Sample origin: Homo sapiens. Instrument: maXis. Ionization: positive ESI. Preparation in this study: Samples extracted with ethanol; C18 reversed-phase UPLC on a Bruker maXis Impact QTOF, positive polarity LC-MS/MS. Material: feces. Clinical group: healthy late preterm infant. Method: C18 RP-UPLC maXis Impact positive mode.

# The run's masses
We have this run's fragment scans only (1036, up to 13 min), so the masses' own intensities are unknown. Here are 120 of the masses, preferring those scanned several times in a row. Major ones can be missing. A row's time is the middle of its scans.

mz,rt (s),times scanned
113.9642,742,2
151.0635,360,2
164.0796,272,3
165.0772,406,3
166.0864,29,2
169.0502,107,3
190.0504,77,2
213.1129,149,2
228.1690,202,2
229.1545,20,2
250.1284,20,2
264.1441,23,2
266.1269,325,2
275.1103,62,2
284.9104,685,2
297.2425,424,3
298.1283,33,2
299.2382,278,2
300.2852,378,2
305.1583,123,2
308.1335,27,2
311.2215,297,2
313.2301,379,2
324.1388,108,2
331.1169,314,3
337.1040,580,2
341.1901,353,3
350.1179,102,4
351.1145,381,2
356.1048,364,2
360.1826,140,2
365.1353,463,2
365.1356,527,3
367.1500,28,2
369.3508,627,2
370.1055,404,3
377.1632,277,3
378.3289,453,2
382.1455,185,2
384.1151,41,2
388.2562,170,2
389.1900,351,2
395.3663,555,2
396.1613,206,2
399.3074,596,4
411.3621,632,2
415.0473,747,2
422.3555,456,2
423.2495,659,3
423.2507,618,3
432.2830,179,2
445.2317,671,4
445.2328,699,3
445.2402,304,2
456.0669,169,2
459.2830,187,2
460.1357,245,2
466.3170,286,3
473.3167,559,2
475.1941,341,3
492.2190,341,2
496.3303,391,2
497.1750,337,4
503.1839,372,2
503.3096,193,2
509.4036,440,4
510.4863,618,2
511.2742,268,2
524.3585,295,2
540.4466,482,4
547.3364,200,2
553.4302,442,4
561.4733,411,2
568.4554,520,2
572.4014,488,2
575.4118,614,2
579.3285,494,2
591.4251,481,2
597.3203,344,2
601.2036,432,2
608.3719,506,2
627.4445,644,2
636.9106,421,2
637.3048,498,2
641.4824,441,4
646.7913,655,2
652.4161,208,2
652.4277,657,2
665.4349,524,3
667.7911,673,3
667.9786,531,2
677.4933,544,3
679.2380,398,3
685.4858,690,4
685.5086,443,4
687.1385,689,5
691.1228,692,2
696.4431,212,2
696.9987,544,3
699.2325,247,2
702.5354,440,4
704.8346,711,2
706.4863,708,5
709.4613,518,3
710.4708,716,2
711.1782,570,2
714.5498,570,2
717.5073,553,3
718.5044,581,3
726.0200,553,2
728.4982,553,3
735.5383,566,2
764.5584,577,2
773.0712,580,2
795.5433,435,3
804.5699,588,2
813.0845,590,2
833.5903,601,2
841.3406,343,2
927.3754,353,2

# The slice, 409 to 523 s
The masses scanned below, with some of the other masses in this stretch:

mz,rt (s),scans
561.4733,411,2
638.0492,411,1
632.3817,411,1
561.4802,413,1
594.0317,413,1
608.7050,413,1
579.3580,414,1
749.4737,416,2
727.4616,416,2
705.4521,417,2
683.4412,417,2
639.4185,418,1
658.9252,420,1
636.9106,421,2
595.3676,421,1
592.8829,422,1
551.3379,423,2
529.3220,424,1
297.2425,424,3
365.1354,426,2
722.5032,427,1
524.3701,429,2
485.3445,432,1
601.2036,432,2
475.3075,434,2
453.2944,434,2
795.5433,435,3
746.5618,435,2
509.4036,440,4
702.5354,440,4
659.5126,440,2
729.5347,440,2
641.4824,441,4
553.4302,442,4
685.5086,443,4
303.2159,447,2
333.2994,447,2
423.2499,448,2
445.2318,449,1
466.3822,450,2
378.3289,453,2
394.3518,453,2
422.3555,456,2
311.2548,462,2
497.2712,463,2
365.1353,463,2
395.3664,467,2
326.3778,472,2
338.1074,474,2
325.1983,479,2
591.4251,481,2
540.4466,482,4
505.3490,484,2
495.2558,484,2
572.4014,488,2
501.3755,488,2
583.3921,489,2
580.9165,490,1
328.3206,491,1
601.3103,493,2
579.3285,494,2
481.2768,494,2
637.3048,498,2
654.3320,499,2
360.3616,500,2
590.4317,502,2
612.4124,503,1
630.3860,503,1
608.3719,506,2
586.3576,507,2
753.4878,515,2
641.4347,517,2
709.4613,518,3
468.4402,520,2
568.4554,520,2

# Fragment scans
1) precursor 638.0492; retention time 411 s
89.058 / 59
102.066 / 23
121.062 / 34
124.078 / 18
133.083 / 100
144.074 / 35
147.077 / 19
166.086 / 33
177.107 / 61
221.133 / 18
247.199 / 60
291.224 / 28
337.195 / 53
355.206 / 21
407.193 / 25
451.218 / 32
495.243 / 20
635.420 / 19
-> Unassigned.

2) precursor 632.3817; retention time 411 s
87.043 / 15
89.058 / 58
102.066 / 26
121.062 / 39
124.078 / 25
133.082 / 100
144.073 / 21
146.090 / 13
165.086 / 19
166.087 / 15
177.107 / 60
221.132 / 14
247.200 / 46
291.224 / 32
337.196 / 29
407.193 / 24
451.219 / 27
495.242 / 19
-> By mass alone: 124.078 C7H10NO+, 87.043 C4H7O2+.

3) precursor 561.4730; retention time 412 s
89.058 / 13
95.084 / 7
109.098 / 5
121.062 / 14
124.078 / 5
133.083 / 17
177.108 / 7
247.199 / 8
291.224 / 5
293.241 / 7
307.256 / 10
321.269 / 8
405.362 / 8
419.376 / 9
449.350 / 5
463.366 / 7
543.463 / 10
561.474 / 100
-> Precursor loses H2O to 543.463. By mass alone: 124.078 C7H10NO+.

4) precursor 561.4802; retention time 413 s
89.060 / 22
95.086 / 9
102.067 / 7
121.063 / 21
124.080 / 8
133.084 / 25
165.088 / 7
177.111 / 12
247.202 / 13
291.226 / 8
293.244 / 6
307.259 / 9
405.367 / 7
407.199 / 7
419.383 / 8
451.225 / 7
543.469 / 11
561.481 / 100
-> Precursor loses H2O to 543.469. By mass alone: 89.060 C4H9O2+.

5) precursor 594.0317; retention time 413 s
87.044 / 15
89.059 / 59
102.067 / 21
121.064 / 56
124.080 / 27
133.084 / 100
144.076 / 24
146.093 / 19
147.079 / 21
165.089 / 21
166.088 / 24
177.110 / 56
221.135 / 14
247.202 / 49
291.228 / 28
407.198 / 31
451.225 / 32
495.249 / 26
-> By mass alone: 89.059 C4H9O2+, 87.044 C4H7O2+.

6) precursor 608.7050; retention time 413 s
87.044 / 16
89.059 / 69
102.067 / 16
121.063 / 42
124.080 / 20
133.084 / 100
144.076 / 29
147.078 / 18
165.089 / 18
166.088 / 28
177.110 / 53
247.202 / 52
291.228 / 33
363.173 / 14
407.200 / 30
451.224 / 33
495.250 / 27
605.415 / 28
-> By mass alone: 89.059 C4H9O2+, 87.044 C4H7O2+.

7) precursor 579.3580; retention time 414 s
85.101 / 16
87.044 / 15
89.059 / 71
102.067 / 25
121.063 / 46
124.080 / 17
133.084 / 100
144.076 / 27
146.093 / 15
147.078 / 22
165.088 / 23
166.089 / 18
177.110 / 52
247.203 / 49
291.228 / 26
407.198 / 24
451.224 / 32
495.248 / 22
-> By mass alone: 144.076 C5H10N3O2+, 89.059 C4H9O2+, 87.044 C4H7O2+, 85.101 C6H13+.

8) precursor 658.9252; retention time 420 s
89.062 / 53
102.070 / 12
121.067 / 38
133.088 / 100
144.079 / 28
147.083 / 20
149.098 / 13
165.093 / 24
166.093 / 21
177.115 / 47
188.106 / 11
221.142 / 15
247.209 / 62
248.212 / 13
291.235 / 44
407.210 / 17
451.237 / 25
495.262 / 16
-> By mass alone: 89.062 C4H9O2+.

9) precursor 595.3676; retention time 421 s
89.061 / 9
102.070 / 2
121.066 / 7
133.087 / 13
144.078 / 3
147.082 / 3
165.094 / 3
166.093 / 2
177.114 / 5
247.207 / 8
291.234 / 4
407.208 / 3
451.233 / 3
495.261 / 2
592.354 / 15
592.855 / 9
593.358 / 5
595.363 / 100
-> By mass alone: 89.061 C4H9O2+.

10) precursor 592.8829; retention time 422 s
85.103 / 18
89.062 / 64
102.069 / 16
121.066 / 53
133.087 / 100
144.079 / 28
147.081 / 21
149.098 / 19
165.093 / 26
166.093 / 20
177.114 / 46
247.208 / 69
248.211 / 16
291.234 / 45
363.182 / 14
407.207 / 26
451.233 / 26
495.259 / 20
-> By mass alone: 89.062 C4H9O2+, 85.103 C6H13+.

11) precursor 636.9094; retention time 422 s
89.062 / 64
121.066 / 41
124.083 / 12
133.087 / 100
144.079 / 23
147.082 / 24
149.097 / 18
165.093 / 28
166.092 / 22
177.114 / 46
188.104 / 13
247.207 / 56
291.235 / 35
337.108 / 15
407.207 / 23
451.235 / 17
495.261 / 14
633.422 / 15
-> By mass alone: 89.062 C4H9O2+.

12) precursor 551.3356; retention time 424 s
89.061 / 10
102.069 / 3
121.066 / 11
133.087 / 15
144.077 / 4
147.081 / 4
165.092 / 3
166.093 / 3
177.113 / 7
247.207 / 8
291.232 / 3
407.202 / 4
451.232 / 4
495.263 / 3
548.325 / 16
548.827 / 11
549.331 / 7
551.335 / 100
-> By mass alone: 89.061 C4H9O2+.

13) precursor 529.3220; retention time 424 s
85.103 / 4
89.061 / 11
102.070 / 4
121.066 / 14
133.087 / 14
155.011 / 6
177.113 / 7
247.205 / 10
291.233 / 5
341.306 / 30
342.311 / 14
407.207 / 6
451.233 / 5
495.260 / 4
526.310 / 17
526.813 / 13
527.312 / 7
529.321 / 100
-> By mass alone: 89.061 C4H9O2+.

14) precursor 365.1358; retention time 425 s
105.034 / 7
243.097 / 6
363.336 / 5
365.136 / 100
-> Ion formula probably C20H22NaO5+. A better scan would help confirm this.

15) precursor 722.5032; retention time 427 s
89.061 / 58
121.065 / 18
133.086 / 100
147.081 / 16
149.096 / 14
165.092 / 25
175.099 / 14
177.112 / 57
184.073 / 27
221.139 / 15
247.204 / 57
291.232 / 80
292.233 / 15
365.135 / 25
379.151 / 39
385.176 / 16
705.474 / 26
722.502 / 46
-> Precursor loses NH3 to 705.474. Peaks explained: 291.232 C19H31O2+, 177.112 C8H17O4+, 133.086 C6H13O3+, 89.061 C4H9O2+. [M+NH4]+ of C37H68O12; a weak lead is CCCCCCCCCc1ccc(OCCOCCOCCOCCOCCOCCOCCOCCOCCOCCOCCO)cc1 or something close to it. Confidence 0.52.
Ranked candidates for C37H68O12 [M+NH4]+:
  CCCCCCCCCc1ccc(OCCOCCOCCOCCOCCOCCOCCOCCOCCOCCOCCO)cc1, p=0.27
  CCCCCCC(C)(C)c1ccc(OCCOCCOCCOCCOCCOCCOCCOCCOCCOCCOCCO)cc1, p=0.14
  CCC(C)CCC(CC)c1ccc(OCCOCCOCCOCCOCCOCCOCCOCCOCCOCCOCCO)cc1, p=0.03
  none of these, p=0.56

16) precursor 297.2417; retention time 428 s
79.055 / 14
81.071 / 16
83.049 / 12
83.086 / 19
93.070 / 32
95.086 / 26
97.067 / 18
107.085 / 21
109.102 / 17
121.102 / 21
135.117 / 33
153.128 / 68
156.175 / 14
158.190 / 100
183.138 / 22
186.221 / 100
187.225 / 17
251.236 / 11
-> Precursor loses CH2O2 to 251.236. Fragment formulas: 153.128 C10H17O+, 135.117 C10H15+, 93.070 C7H9+. The ion is C18H33O3+. Confidence 0.98.

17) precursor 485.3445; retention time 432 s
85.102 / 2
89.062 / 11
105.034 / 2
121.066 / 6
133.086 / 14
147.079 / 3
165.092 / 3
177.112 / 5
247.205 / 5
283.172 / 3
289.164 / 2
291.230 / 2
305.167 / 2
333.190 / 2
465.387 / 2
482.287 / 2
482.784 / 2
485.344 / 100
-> Peaks explained: 247.205 C17H27O+, 165.092 C10H13O2+, 147.079 C10H11O+, 121.066 C8H9O+. Ion formula probably C27H49O7+. Confidence 0.58.
Ranked candidates for C27H48O7 [M+H]+:
  CCCCCCCCCc1ccc(OCCOCCOCCOCCOCCOCCO)cc1, p=0.49
  none of these, p=0.51

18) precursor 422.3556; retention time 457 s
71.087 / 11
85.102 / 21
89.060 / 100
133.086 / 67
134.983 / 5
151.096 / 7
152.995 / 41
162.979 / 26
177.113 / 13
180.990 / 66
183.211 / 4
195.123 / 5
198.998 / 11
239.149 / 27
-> By mass alone: 89.060 C4H9O2+, 85.102 C6H13+, 71.087 C5H11+.

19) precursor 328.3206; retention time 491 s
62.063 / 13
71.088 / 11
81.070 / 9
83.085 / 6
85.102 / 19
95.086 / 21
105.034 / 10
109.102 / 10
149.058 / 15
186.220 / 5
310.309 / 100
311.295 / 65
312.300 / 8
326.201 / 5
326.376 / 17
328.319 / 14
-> Precursor loses NH3 to 311.295, H2O to 310.309. Peaks explained: 311.295 C20H39O2+, 310.309 C20H40NO+, 95.086 C7H11+. [M+H]+ of C20H41NO2; probably NAE 18:0, CCCCCCCCCCCCCCCCCC(=O)NCCO or a near isomer. Confidence 0.78.

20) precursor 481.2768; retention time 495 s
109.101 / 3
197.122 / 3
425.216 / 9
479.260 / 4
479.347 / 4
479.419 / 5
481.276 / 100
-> Precursor loses C4H8 to 425.216. The ion is C24H42NaO8+. Another ion of the same compound would help confirm this.

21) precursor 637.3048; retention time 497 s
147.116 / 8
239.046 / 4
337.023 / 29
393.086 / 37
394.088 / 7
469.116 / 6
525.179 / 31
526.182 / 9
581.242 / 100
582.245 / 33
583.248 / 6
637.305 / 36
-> Precursor loses C4H8 to 581.242. Ion formula probably C33H51O8P2+. Confidence 0.58.

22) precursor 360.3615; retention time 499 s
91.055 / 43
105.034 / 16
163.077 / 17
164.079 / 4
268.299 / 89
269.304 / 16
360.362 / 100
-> Fragments: 268.299 C18H38N+, 91.055 C7H7+. [M]+ of C25H46N; a weak lead is Cetalkonium, CCCCCCCCCCCCCCCC[N+](C)(C)Cc1ccccc1 or something close to it. Confidence 0.57.

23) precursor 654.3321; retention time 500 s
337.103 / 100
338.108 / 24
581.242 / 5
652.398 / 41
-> Ion formula probably C33H54NO8P2+. This spectrum alone may not be enough to confirm it.

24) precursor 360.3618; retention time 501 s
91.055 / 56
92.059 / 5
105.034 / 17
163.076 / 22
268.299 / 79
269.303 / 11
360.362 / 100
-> Cetalkonium, CCCCCCCCCCCCCCCC[N+](C)(C)Cc1ccccc1 or a close isomer (C25H46N, [M]+). A better scan would help confirm this. Confidence 0.90.

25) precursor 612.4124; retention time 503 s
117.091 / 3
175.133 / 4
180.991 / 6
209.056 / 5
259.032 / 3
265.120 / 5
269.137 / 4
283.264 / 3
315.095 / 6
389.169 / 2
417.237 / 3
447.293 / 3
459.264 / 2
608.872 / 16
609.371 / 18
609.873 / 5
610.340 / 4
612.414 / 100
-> Not annotated.

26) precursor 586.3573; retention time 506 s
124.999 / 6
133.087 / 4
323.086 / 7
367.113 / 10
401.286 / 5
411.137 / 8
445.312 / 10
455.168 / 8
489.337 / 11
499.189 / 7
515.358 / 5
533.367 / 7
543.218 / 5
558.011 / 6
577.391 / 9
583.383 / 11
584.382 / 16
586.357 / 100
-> Not annotated.

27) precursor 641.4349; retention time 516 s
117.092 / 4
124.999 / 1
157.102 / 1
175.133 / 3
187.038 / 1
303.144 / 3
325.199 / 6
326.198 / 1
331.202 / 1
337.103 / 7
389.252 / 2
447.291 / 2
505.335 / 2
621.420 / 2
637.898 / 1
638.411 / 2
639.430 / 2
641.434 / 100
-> By mass alone: 157.102 C12H13+.

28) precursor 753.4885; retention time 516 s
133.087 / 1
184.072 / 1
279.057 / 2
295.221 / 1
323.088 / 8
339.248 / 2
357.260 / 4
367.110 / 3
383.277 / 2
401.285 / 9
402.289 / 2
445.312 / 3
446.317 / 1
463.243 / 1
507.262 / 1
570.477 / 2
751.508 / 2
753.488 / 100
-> Assigned product ions: 507.262 C20H44O12P+, 463.243 C20H41NaO8P+, 445.312 C22H46NaO7+, 133.087 C6H13O3+. Ion formula probably C36H75NaO12P+. Confidence 0.51.
Ranked candidates for C36H75O12P [M+Na]+:
  CCCCCCCCCCOCCOCCOCCOCCOP(=O)(O)OCCOCCOCCOCCOCCCCCCCCCC, p=0.16
  none of these, p=0.84

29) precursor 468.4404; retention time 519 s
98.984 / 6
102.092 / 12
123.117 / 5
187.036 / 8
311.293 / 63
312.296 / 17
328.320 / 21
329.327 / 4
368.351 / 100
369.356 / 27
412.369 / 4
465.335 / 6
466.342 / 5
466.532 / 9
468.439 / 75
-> Fragment formulas: 368.351 C23H46NO2+, 311.293 C20H39O2+. [M+H]+ of C29H57NO3; a weak lead is CCCCCCCCCCCCCCCCCC(=O)OCCN1C(C)(C)CC(O)CC1(C)C or something close to it. Confidence 0.61. Class: Fatty Acyls.

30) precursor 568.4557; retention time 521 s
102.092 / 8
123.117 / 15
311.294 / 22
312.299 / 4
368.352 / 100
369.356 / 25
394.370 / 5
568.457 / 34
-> Assigned ions: 394.370 C25H48NO2+, 368.352 C23H46NO2+, 311.294 C20H39O2+, 123.117 C9H15+, 102.092 C5H12NO+. C33H62NO6+; most likely C33H61NO6 as [M+H]+. No structure assigned. Confidence 0.85.
Ranked candidates for C33H61NO6 [M+H]+:
  CCCCCCCCCCCCCCCCCC(=O)OCCN1C(C)(C)CC(OC(=O)CCC(=O)O)CC1(C)C (in silico), p=0.21
  none of these, p=0.79

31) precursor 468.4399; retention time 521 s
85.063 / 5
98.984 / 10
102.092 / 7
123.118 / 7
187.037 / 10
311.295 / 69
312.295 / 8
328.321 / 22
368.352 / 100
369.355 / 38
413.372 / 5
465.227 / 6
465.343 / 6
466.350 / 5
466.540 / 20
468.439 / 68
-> Assigned product ions: 368.352 C23H46NO2+, 328.321 C20H42NO2+, 311.295 C20H39O2+. [M+H]+ of C29H57NO3; a weak lead is CCCCCCCCCCCCCCCCCC(=O)OCCN1C(C)(C)CC(O)CC1(C)C or something close to it. Confidence 0.60.

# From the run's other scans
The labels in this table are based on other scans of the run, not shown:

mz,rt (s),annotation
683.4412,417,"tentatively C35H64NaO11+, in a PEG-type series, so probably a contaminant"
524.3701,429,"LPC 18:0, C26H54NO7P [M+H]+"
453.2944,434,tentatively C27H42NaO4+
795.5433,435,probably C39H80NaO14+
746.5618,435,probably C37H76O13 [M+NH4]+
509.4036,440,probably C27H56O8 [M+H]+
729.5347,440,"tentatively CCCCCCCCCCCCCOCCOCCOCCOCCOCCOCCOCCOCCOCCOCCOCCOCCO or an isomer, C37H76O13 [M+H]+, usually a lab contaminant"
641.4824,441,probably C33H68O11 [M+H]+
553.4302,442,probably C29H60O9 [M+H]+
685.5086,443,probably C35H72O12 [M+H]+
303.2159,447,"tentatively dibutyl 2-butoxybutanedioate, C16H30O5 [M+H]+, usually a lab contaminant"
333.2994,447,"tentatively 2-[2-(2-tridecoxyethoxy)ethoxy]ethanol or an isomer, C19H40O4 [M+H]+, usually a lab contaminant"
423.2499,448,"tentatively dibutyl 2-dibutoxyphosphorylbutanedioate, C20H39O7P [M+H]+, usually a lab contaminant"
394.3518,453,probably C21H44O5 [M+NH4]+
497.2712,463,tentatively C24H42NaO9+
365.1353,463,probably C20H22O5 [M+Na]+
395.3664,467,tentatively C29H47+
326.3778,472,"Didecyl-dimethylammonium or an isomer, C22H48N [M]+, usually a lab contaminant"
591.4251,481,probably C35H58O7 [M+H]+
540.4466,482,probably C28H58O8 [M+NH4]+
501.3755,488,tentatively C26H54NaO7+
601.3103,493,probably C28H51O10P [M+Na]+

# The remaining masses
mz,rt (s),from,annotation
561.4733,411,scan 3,unknown
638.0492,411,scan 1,unknown
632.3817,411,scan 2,unknown
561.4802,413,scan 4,unknown
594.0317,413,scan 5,unknown
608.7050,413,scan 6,unknown
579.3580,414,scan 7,unknown
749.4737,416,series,"probably a PEG-type polymer or detergent, in a series 44.026 Da apart in neutral mass"
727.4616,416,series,"probably a PEG-type polymer or detergent, in a series 44.026 Da apart in neutral mass"
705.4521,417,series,"probably a PEG-type polymer or detergent, in a series 44.026 Da apart in neutral mass"
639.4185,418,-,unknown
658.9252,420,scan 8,unknown
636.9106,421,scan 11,unknown
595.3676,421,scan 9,unknown
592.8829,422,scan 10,unknown
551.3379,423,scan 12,unknown
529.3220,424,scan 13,unknown
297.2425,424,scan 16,C18H33O3+
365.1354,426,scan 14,tentatively C20H22NaO5+
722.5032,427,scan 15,"tentatively CCCCCCCCCc1ccc(OCCOCCOCCOCCOCCOCCOCCOCCOCCOCCOCCO)cc1 or an isomer, C37H68O12 [M+NH4]+, usually a lab contaminant"
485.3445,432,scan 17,tentatively C27H49O7+
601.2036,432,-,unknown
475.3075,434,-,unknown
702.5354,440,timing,probably [M+NH4]+ of the molecule that gives 685.5086 (C35H72O12)
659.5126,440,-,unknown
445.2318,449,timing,"probably [M+Na]+ of the molecule that gives 423.2499 (tentatively dibutyl 2-dibutoxyphosphorylbutanedioate), usually a lab contaminant"
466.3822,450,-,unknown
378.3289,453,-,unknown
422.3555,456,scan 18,unknown
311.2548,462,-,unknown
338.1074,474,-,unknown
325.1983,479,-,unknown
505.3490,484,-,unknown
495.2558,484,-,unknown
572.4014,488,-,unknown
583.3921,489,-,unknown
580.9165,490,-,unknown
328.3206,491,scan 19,"likely NAE 18:0 or an isomer, C20H41NO2 [M+H]+"
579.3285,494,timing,probably [M+H]+ of the molecule that gives 601.3103 (C28H51O10P)
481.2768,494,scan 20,probably C24H42NaO8+
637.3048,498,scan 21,tentatively C33H51O8P2+
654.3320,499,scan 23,tentatively C33H54NO8P2+
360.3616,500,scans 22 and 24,"likely Cetalkonium or an isomer, C25H46N [M]+, usually a lab contaminant"
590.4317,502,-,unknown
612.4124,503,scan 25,unknown
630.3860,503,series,"probably a PEG-type polymer or detergent, in a series 44.026 Da apart in neutral mass"
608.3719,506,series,"probably a PEG-type polymer or detergent, in a series 44.026 Da apart in neutral mass"
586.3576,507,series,"probably a PEG-type polymer or detergent, in a series 44.026 Da apart in neutral mass"
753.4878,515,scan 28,tentatively C36H75NaO12P+
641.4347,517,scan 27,unknown
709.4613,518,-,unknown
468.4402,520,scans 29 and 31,"tentatively CCCCCCCCCCCCCCCCCC(=O)OCCN1C(C)(C)CC(O)CC1(C)C or an isomer, C29H57NO3 [M+H]+, usually a lab contaminant"
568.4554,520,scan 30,probably C33H61NO6 [M+H]+

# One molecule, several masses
- At 443 s, 2 masses probably come from one molecule, C35H72O12: 685.5086 [M+H]+ and 702.5354 [M+NH4]+.
- At 448 s, 2 masses probably come from one molecule, tentatively dibutyl 2-dibutoxyphosphorylbutanedioate (C20H39O7P), usually a lab contaminant: 423.2499 [M+H]+ and 445.2318 [M+Na]+.
- At 493 s, 2 masses probably come from one molecule, C28H51O10P: 601.3103 [M+Na]+ and 579.3285 [M+H]+.